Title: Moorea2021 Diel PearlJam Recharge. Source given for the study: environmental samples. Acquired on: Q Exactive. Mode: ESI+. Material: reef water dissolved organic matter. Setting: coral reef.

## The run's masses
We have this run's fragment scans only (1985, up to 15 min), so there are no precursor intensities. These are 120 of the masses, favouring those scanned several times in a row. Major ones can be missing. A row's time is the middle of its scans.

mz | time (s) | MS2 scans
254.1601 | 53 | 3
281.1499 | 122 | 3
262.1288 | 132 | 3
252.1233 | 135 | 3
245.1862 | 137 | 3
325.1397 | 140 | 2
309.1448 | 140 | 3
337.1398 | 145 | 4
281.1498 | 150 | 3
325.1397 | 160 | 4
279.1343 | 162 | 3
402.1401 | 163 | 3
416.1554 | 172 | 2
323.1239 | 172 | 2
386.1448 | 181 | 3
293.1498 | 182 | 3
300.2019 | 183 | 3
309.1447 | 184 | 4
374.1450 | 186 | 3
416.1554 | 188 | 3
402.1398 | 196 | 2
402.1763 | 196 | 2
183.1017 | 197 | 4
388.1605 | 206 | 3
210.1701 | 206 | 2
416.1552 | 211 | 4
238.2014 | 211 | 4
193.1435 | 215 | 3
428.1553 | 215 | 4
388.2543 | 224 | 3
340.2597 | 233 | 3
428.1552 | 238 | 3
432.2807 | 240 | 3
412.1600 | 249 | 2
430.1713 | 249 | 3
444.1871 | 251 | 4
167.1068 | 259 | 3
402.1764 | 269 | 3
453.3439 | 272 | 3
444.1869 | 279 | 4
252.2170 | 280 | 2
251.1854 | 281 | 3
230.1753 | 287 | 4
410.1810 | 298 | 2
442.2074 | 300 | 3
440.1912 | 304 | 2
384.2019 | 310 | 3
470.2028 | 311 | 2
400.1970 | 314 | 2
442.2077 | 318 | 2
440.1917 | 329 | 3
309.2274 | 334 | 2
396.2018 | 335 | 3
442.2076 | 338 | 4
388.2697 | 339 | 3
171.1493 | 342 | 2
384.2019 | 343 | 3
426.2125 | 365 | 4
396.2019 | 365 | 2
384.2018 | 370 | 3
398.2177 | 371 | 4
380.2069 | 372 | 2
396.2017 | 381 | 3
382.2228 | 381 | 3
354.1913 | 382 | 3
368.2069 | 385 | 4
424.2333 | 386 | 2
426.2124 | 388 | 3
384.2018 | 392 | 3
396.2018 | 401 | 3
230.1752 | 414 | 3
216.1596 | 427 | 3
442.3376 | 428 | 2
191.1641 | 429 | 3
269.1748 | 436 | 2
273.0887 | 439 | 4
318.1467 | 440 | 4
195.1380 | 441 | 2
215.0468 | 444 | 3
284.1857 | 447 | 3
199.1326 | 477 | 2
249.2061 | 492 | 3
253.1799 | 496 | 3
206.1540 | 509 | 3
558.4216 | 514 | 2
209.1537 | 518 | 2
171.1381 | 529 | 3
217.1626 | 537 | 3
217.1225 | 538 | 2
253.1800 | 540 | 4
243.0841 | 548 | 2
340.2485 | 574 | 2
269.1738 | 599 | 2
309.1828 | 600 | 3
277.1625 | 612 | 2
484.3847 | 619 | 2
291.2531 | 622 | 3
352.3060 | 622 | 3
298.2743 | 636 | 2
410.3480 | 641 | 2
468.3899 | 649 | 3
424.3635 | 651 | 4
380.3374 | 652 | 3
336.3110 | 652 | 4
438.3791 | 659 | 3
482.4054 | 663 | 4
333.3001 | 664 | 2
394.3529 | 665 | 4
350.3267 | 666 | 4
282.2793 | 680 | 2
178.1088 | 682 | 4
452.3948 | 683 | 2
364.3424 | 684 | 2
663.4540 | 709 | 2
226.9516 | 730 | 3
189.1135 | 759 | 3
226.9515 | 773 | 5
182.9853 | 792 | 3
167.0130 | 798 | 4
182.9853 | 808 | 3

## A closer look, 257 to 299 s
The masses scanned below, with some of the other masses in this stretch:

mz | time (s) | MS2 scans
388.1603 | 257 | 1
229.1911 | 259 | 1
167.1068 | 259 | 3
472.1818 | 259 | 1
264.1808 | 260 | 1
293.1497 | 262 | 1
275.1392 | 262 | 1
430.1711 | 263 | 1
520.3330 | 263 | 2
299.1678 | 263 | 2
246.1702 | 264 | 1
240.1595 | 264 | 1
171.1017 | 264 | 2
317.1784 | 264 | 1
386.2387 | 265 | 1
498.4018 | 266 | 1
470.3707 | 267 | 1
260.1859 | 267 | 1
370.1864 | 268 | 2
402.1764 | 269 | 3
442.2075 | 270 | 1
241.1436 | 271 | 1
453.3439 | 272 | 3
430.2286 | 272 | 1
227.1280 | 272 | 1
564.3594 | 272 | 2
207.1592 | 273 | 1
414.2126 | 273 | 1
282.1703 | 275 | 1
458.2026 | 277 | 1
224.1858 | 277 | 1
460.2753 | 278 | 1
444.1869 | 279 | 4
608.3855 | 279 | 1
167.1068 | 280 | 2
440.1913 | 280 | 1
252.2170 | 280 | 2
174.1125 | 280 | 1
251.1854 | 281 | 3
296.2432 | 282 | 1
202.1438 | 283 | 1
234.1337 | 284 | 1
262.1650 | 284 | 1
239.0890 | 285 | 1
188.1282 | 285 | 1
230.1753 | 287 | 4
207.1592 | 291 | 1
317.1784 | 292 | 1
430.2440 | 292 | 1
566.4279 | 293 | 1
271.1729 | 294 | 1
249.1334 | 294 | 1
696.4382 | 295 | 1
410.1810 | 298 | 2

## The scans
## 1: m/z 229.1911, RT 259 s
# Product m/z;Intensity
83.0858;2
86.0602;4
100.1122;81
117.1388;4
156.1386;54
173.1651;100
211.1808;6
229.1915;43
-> Likely N-[6-(propanoylamino)hexyl]propanamide, CCC(=O)NCCCCCCNC(=O)CC (C12H24N2O2, [M+H]+). Likely class: Carboxylic acids and derivatives.
Possible structures for C12H24N2O2 [M+H]+ (probability): 74% N-[6-(propanoylamino)hexyl]propanamide, CCC(=O)NCCCCCCNC(=O)CC | 26% none of these
Assigned peaks: 229.1915 = C12H25N2O2+ precursor | 211.1808 = C12H23N2O+ | 173.1651 = C9H21N2O+ from *NCCCCCCNC(=O)CC | 156.1386 = C9H18NO+ from *CCCCCCNC(=O)CC | 117.1388 = C6H17N2+ | 100.1122 = C6H14N+

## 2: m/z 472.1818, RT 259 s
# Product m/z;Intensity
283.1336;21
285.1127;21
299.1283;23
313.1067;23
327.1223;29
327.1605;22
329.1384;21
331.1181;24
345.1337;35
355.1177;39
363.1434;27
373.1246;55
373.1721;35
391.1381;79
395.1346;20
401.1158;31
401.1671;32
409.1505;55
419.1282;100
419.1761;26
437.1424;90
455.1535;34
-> Ion C21H30NO11+, likely [M+NH4]+ of C21H26O11; structure open.
Assigned peaks: 409.1505 = C20H25O9+ | 395.1346 = C19H23O9+ | 391.1381 = C20H23O8+ | 363.1434 = C19H23O7+ | 355.1177 = C20H19O6+ | 345.1337 = C19H21O6+ | 331.1181 = C18H19O6+ | 329.1384 = C19H21O5+ | 327.1223 = C19H19O5+ | 313.1067 = C18H17O5+ | 299.1283 = C18H19O4+ | 283.1336 = C18H19O3+

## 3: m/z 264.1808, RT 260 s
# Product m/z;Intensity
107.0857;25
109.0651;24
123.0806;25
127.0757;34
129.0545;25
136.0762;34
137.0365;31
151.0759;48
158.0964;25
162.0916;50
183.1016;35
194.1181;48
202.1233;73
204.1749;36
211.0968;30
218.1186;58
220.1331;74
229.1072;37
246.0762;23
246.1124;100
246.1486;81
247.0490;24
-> The ion is C12H26NO5+. This scan alone may not settle the call.

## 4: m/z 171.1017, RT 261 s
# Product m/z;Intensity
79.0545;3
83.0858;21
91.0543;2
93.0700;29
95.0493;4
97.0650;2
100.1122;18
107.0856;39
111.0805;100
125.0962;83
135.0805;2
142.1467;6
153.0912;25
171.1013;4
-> Ion C9H15O3+, likely [M+H]+ of C9H14O3; structure open. Likely class: Lactones.
Assigned peaks: 171.1013 = C9H15O3+ precursor | 153.0912 = C9H13O2+ | 125.0962 = C8H13O+ | 111.0805 = C7H11O+ | 107.0856 = C8H11+ | 93.0700 = C7H9+ | 83.0858 = C6H11+

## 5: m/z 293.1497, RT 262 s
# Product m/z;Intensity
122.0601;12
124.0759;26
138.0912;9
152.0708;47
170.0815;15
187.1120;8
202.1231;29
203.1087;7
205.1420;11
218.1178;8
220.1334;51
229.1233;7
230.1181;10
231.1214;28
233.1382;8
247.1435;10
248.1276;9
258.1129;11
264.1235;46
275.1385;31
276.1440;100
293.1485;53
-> The ion is C15H21N2O4+. This ion alone may not settle the call.
Assigned peaks: 293.1485 = C15H21N2O4+ precursor | 275.1385 = C15H19N2O3+ | 264.1235 = C14H18NO4+ | 258.1129 = C15H16NO3+ | 248.1276 = C14H18NO3+ | 247.1435 = C14H19N2O2+ | 230.1181 = C14H16NO2+ | 220.1334 = C13H18NO2+ | 218.1178 = C13H16NO2+ | 202.1231 = C13H16NO+ | 187.1120 = C13H15O+ | 170.0815 = C8H12NO3+ | 152.0708 = C8H10NO2+ | 138.0912 = C8H12NO+ | 124.0759 = C7H10NO+ | 122.0601 = C7H8NO+

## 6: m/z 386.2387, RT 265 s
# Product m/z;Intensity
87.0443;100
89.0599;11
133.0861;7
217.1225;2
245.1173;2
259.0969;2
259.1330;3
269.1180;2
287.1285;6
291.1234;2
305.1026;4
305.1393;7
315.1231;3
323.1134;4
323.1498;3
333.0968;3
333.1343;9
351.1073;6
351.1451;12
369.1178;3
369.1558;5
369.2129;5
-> Ion C16H36NO9+, likely [M+NH4]+ of C16H32O9; structure open.
Assigned peaks: 369.2129 = C16H33O9+ | 133.0861 = C6H13O3+ | 89.0599 = C4H9O2+ | 87.0443 = C4H7O2+

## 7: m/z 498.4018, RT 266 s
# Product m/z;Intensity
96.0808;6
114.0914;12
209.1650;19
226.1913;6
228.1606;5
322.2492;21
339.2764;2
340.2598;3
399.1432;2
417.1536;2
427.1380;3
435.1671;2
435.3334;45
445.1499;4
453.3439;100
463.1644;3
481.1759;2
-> Mass differences fit C2H7N to 453.3439. Low-mass fragments fit 114.0914 C6H12NO+, 96.0808 C6H10N+.

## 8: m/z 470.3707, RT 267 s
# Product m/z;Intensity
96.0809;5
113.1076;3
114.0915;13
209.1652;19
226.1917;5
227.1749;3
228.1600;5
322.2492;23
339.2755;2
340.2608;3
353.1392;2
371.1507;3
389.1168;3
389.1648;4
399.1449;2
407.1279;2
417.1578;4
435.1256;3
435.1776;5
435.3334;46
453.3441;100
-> [M+NH4]+ of C24H44N4O4; best candidate, uncertain: O=C1CCCCCNC(=O)CCCCCNC(=O)CCCCCNC(=O)CCCCCN1.
Possible structures for C24H44N4O4 [M+NH4]+ (probability): 61% O=C1CCCCCNC(=O)CCCCCNC(=O)CCCCCNC(=O)CCCCCN1 | 39% none of these
Assigned peaks: 453.3441 = C24H45N4O4+ | 435.3334 = C24H43N4O3+ | 322.2492 = C18H32N3O2+ | 228.1600 = C12H22NO3+ | 226.1917 = C12H24N3O+ | 209.1652 = C12H21N2O+ | 114.0915 = C6H12NO+ | 96.0809 = C6H10N+

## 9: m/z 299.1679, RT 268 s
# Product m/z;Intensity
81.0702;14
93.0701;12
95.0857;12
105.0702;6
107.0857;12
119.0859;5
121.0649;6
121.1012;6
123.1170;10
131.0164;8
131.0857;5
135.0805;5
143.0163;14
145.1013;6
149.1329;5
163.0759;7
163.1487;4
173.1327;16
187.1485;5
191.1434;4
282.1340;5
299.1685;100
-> Ion formula probably C16H27O3S+.
Assigned peaks: 299.1685 = C16H27O3S+ precursor | 191.1434 = C13H19O+ | 187.1485 = C14H19+ | 173.1327 = C13H17+ | 163.1487 = C12H19+ | 163.0759 = C10H11O2+ | 149.1329 = C11H17+ | 145.1013 = C11H13+ | 143.0163 = C6H7O2S+ | 135.0805 = C9H11O+ | 131.0857 = C10H11+ | 131.0164 = C5H7O2S+ | 123.1170 = C9H15+ | 121.1012 = C9H13+ | 121.0649 = C8H9O+ | 119.0859 = C9H11+ | 107.0857 = C8H11+ | 105.0702 = C8H9+ | 95.0857 = C7H11+ | 93.0701 = C7H9+ | 81.0702 = C6H9+

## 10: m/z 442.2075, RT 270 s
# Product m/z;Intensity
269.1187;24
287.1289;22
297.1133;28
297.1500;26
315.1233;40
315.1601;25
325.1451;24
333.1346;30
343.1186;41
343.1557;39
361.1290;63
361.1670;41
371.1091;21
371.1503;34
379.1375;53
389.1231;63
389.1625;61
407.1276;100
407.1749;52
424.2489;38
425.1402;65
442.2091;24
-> Ion C21H32NO9+, likely [M+NH4]+ of C21H28O9; structure open.

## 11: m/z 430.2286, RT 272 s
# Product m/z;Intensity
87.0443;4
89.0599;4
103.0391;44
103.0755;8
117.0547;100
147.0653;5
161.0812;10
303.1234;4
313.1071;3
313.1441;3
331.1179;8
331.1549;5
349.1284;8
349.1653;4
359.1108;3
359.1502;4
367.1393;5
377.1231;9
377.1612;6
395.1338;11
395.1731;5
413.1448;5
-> Ion C17H36NO11+, likely [M+NH4]+ of C17H32O11; structure open. Likely class: Carboxylic acids and derivatives.
Possible structures for C17H32O11 [M+NH4]+ (probability): 44% COC(=O)COCCOCCOCCOCCOCCOCCOCC(=O)O | 56% none of these
Assigned peaks: 161.0812 = C7H13O4+ | 147.0653 = C6H11O4+ | 117.0547 = C5H9O3+ | 103.0755 = C5H11O2+ | 103.0391 = C4H7O3+ | 89.0599 = C4H9O2+ | 87.0443 = C4H7O2+

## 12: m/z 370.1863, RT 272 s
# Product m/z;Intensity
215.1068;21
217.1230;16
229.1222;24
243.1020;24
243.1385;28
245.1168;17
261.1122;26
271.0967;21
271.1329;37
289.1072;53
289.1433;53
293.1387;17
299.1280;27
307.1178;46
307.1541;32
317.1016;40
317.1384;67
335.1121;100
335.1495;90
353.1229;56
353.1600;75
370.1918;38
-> Ion C18H28NO7+, likely [M+NH4]+ of C18H24O7; structure open.
Assigned peaks: 353.1600 = C18H25O7+ | 335.1495 = C18H23O6+ | 317.1384 = C18H21O5+ | 307.1541 = C17H23O5+ | 307.1178 = C16H19O6+ | 299.1280 = C18H19O4+ | 293.1387 = C16H21O5+ | 289.1433 = C17H21O4+ | 289.1072 = C16H17O5+ | 271.1329 = C17H19O3+ | 271.0967 = C16H15O4+ | 261.1122 = C15H17O4+ | 245.1168 = C15H17O3+ | 243.1385 = C16H19O2+ | 243.1020 = C15H15O3+ | 229.1222 = C15H17O2+ | 217.1230 = C14H17O2+

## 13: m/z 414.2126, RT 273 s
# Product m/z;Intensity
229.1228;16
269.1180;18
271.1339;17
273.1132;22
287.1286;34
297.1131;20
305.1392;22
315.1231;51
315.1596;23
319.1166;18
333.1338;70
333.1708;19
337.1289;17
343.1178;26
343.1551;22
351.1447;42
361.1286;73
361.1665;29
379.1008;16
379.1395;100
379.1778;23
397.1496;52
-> Ion C20H32NO8+, likely [M+NH4]+ of C20H28O8; structure open.

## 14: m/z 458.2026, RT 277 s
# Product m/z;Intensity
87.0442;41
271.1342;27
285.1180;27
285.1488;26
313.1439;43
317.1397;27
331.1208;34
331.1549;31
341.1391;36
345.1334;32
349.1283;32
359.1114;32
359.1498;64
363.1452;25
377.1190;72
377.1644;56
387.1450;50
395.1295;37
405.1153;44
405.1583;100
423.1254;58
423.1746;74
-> Ion C21H32NO10+, likely [M+NH4]+ of C21H28O10; structure open.

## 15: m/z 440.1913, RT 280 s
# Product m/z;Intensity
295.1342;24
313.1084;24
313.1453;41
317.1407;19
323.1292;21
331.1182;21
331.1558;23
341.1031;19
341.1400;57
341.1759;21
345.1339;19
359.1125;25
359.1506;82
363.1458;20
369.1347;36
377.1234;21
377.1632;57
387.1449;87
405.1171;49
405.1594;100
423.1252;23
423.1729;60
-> The ion is C21H30NO9+. This scan alone may not settle the call.

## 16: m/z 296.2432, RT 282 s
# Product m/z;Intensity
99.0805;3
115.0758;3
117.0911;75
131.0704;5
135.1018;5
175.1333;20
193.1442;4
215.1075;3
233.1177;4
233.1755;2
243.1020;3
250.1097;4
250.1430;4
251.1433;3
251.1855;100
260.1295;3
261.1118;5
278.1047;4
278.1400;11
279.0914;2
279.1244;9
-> [M+NH4]+ of C14H30O5; best candidate, uncertain: CCOCC(C)OCC(C)OCC(C)OCC(C)O. Likely class: Organooxygen compounds.
Possible structures for C14H30O5 [M+NH4]+ (probability): 59% CCOCC(C)OCC(C)OCC(C)OCC(C)O | 6% 2-[2-[2-(2-ethoxypropoxy)propoxy]propoxy]propan-1-ol, CCOC(C)COC(C)COC(C)COC(C)CO | 35% none of these
Assigned peaks: 251.1855 = C12H27O5+ | 135.1018 = C6H15O3+ | 131.0704 = C6H11O3+ | 117.0911 = C6H13O2+

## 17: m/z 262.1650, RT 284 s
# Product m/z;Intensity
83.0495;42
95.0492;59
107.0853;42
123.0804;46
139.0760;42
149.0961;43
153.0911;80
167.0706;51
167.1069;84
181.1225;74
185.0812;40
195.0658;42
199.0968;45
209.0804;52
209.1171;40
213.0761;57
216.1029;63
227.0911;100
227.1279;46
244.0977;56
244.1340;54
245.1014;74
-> The ion is C12H24NO5+. This scan alone may not settle the call.
Assigned peaks: 227.1279 = C12H19O4+ | 209.1171 = C12H17O3+ | 199.0968 = C10H15O4+ | 185.0812 = C9H13O4+ | 181.1225 = C11H17O2+ | 167.1069 = C10H15O2+ | 167.0706 = C9H11O3+ | 153.0911 = C9H13O2+ | 149.0961 = C10H13O+ | 139.0760 = C8H11O2+ | 123.0804 = C8H11O+ | 107.0853 = C8H11+ | 95.0492 = C6H7O+ | 83.0495 = C5H7O+

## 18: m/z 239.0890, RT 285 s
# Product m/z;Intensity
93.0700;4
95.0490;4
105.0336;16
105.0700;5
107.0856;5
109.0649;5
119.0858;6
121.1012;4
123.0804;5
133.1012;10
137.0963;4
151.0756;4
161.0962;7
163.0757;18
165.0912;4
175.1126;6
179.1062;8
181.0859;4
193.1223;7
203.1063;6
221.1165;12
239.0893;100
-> The ion is C10H16NaO5+. This ion alone may not settle the call.
Assigned peaks: 239.0893 = C10H16NaO5+ precursor | 181.0859 = C10H13O3+ | 165.0912 = C10H13O2+ | 163.0757 = C10H11O2+ | 151.0756 = C9H11O2+ | 137.0963 = C9H13O+ | 123.0804 = C8H11O+ | 121.1012 = C9H13+ | 119.0858 = C9H11+ | 109.0649 = C7H9O+ | 107.0856 = C8H11+ | 105.0700 = C8H9+ | 105.0336 = C7H5O+ | 95.0490 = C6H7O+ | 93.0700 = C7H9+

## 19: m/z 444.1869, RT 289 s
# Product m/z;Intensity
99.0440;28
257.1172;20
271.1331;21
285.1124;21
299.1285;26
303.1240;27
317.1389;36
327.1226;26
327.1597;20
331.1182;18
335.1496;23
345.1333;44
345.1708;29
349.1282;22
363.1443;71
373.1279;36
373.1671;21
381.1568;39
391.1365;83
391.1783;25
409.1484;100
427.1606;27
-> Ion C20H30NO10+, likely [M+NH4]+ of C20H26O10; structure open.
Assigned peaks: 427.1606 = C20H27O10+ | 373.1279 = C20H21O7+ | 363.1443 = C19H23O7+ | 349.1282 = C18H21O7+ | 345.1333 = C19H21O6+ | 335.1496 = C18H23O6+ | 331.1182 = C18H19O6+ | 327.1226 = C19H19O5+ | 317.1389 = C18H21O5+ | 303.1240 = C17H19O5+ | 299.1285 = C18H19O4+ | 285.1124 = C17H17O4+ | 271.1331 = C17H19O3+ | 99.0440 = C5H7O2+

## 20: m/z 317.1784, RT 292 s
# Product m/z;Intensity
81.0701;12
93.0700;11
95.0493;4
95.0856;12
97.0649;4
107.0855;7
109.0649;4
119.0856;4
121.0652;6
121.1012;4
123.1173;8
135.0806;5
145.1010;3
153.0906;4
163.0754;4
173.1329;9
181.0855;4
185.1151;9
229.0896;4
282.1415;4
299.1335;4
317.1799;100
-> Mass differences fit H2O + NH3 to 282.1415. Low-mass fragments fit 173.1329 C13H17+, 145.1010 C11H13+, 123.1173 C9H15+, 121.1012 C9H13+, 119.0856 C9H11+, 109.0649 C7H9O+, 107.0855 C8H11+, 97.0649 C6H9O+, 95.0856 C7H11+, 95.0493 C6H7O+, 93.0700 C7H9+, 81.0701 C6H9+. Candidate ion formulas, none certain: C16H29O4S+, score 0.31.

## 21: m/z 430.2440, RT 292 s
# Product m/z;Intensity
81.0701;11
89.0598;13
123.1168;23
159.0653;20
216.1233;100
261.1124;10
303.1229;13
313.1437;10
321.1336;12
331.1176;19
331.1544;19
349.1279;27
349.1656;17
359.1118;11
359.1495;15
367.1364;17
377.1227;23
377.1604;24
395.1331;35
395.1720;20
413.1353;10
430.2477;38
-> The ion is C21H36NO8+. This scan alone may not settle the call.

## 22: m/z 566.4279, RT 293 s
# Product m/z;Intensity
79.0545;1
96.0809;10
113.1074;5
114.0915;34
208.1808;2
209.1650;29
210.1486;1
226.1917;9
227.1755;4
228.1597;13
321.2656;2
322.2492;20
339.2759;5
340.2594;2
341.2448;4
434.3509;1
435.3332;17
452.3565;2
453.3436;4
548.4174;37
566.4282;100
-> [M+H]+ of C30H55N5O5; best candidate, uncertain: O=C1CCCCCNC(=O)CCCCCNC(=O)CCCCCNC(=O)CCCCCNC(=O)CCCCCN1.
Possible structures for C30H55N5O5 [M+H]+ (probability): 58% O=C1CCCCCNC(=O)CCCCCNC(=O)CCCCCNC(=O)CCCCCNC(=O)CCCCCN1 | 42% none of these
Assigned peaks: 566.4282 = C30H56N5O5+ precursor | 548.4174 = C30H54N5O4+ | 453.3436 = C24H45N4O4+ | 435.3332 = C24H43N4O3+ | 341.2448 = C18H33N2O4+ | 340.2594 = C18H34N3O3+ | 339.2759 = C18H35N4O2+ | 322.2492 = C18H32N3O2+ | 321.2656 = C18H33N4O+ | 228.1597 = C12H22NO3+ | 227.1755 = C12H23N2O2+ | 226.1917 = C12H24N3O+ | 209.1650 = C12H21N2O+ | 208.1808 = C12H22N3+ | 114.0915 = C6H12NO+ | 113.1074 = C6H13N2+ | 96.0809 = C6H10N+

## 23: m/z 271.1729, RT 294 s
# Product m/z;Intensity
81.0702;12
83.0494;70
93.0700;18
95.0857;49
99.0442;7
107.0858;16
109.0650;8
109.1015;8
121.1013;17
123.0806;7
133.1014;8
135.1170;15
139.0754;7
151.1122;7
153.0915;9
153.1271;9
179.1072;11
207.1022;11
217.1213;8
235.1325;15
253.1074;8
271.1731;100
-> Candidate ion formulas, none certain: C15H27O2S+, score 0.69. Assuming C15H27O2S+: peaks explained: 179.1072 C11H15O2+, 153.1271 C10H17O+, 153.0915 C9H13O2+, 151.1122 C10H15O+, 139.0754 C8H11O2+, 135.1170 C10H15+, 133.1014 C10H13+, 123.0806 C8H11O+, 121.1013 C9H13+, 109.1015 C8H13+, 109.0650 C7H9O+, 107.0858 C8H11+, 99.0442 C5H7O2+, 95.0857 C7H11+, 93.0700 C7H9+, 83.0494 C5H7O+, 81.0702 C6H9+.

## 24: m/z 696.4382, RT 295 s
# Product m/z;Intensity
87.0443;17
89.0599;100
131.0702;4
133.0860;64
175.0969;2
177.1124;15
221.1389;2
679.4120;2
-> Likely HO-PEG15-OH, OCCOCCOCCOCCOCCOCCOCCOCCOCCOCCOCCOCCOCCOCCOCCO (C30H62O16, [M+NH4]+). Likely class: Organooxygen compounds.
Possible structures for C30H62O16 [M+NH4]+ (probability): 89% HO-PEG15-OH, OCCOCCOCCOCCOCCOCCOCCOCCOCCOCCOCCOCCOCCOCCOCCO | 11% none of these
Assigned peaks: 177.1124 = C8H17O4+ from *CCOCCOCCOCCO | 133.0860 = C6H13O3+ from *CCOCCOCCO | 89.0599 = C4H9O2+ from *CCOCCO | 87.0443 = C4H7O2+

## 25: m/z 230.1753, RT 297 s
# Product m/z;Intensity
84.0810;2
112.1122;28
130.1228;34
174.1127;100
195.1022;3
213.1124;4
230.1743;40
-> Likely Icaridin, CCC(C)OC(=O)N1CCCCC1CCO (C12H23NO3, [M+H]+). Likely class: Piperidines.
Possible structures for C12H23NO3 [M+H]+ (probability): 81% Icaridin, CCC(C)OC(=O)N1CCCCC1CCO | 19% none of these
Assigned peaks: 230.1743 = C12H24NO3+ precursor | 174.1127 = C8H16NO3+ from *OC(=O)N1CCCCC1CCO | 130.1228 = C7H16NO+ from *N1CCCCC1CCO | 112.1122 = C7H14N+

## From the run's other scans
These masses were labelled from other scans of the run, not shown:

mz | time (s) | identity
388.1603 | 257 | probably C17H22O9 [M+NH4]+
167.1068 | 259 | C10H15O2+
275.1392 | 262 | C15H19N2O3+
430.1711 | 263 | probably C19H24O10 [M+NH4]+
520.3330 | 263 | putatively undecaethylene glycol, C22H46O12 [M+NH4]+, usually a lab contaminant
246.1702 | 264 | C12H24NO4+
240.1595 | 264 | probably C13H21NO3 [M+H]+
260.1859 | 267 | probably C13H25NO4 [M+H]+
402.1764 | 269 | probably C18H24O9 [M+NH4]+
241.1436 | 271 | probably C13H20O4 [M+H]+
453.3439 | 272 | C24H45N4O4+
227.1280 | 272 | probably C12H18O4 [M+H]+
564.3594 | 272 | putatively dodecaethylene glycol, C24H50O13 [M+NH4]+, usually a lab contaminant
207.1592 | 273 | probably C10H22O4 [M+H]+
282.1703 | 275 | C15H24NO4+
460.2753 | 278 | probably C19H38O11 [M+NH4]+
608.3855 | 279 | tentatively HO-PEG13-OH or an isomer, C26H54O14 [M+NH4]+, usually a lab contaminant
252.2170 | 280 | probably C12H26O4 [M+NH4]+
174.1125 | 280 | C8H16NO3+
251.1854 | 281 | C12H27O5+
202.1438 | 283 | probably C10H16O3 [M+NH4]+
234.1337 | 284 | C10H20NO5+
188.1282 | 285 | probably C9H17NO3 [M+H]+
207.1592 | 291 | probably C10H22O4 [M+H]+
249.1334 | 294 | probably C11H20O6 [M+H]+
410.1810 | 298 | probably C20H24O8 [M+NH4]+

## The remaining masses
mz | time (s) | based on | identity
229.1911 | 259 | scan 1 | likely N-[6-(propanoylamino)hexyl]propanamide, C12H24N2O2 [M+H]+
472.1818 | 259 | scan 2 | probably C21H26O11 [M+NH4]+
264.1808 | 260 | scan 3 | probably C12H26NO5+
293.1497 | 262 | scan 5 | probably C15H21N2O4+
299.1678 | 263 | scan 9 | tentatively C16H27O3S+
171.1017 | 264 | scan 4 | probably C9H14O3 [M+H]+
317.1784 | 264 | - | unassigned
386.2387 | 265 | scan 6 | probably C16H32O9 [M+NH4]+
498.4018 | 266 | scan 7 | unassigned
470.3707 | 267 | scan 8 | tentatively O=C1CCCCCNC(=O)CCCCCNC(=O)CCCCCNC(=O)CCCCCN1, C24H44N4O4 [M+NH4]+, usually a lab contaminant
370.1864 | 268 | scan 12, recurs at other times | probably C18H24O7 [M+NH4]+ (perhaps background, or a peak's tail)
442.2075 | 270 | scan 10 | probably C21H28O9 [M+NH4]+
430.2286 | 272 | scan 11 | probably C17H32O11 [M+NH4]+
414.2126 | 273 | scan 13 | probably C20H28O8 [M+NH4]+
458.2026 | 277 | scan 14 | probably C21H28O10 [M+NH4]+
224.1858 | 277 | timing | probably [M+NH4]+ of the molecule that gives 207.1592 (C10H22O4)
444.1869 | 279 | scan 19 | probably C20H26O10 [M+NH4]+
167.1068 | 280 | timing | probably [M+H-H2O]+ of the molecule that gives 202.1438 (C10H16O3)
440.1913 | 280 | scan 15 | probably C21H30NO9+
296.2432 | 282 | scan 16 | tentatively CCOCC(C)OCC(C)OCC(C)OCC(C)O, C14H30O5 [M+NH4]+, usually a lab contaminant
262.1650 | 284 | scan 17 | probably C12H24NO5+
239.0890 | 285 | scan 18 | probably C10H16NaO5+
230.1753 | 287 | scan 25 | likely Icaridin, C12H23NO3 [M+H]+
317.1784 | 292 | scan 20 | unassigned
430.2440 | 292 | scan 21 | probably C21H36NO8+
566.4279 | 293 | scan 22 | tentatively O=C1CCCCCNC(=O)CCCCCNC(=O)CCCCCNC(=O)CCCCCNC(=O)CCCCCN1, C30H55N5O5 [M+H]+, usually a lab contaminant
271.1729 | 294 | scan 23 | unassigned
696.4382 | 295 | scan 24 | likely HO-PEG15-OH, C30H62O16 [M+NH4]+, usually a lab contaminant

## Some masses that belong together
- At 273 s, 2 masses probably come from one molecule, C10H22O4: 207.1592 [M+H]+ and 224.1858 [M+NH4]+.
- At 283 s, 2 masses probably come from one molecule, C10H16O3: 202.1438 [M+NH4]+ and 167.1068 [M+H-H2O]+.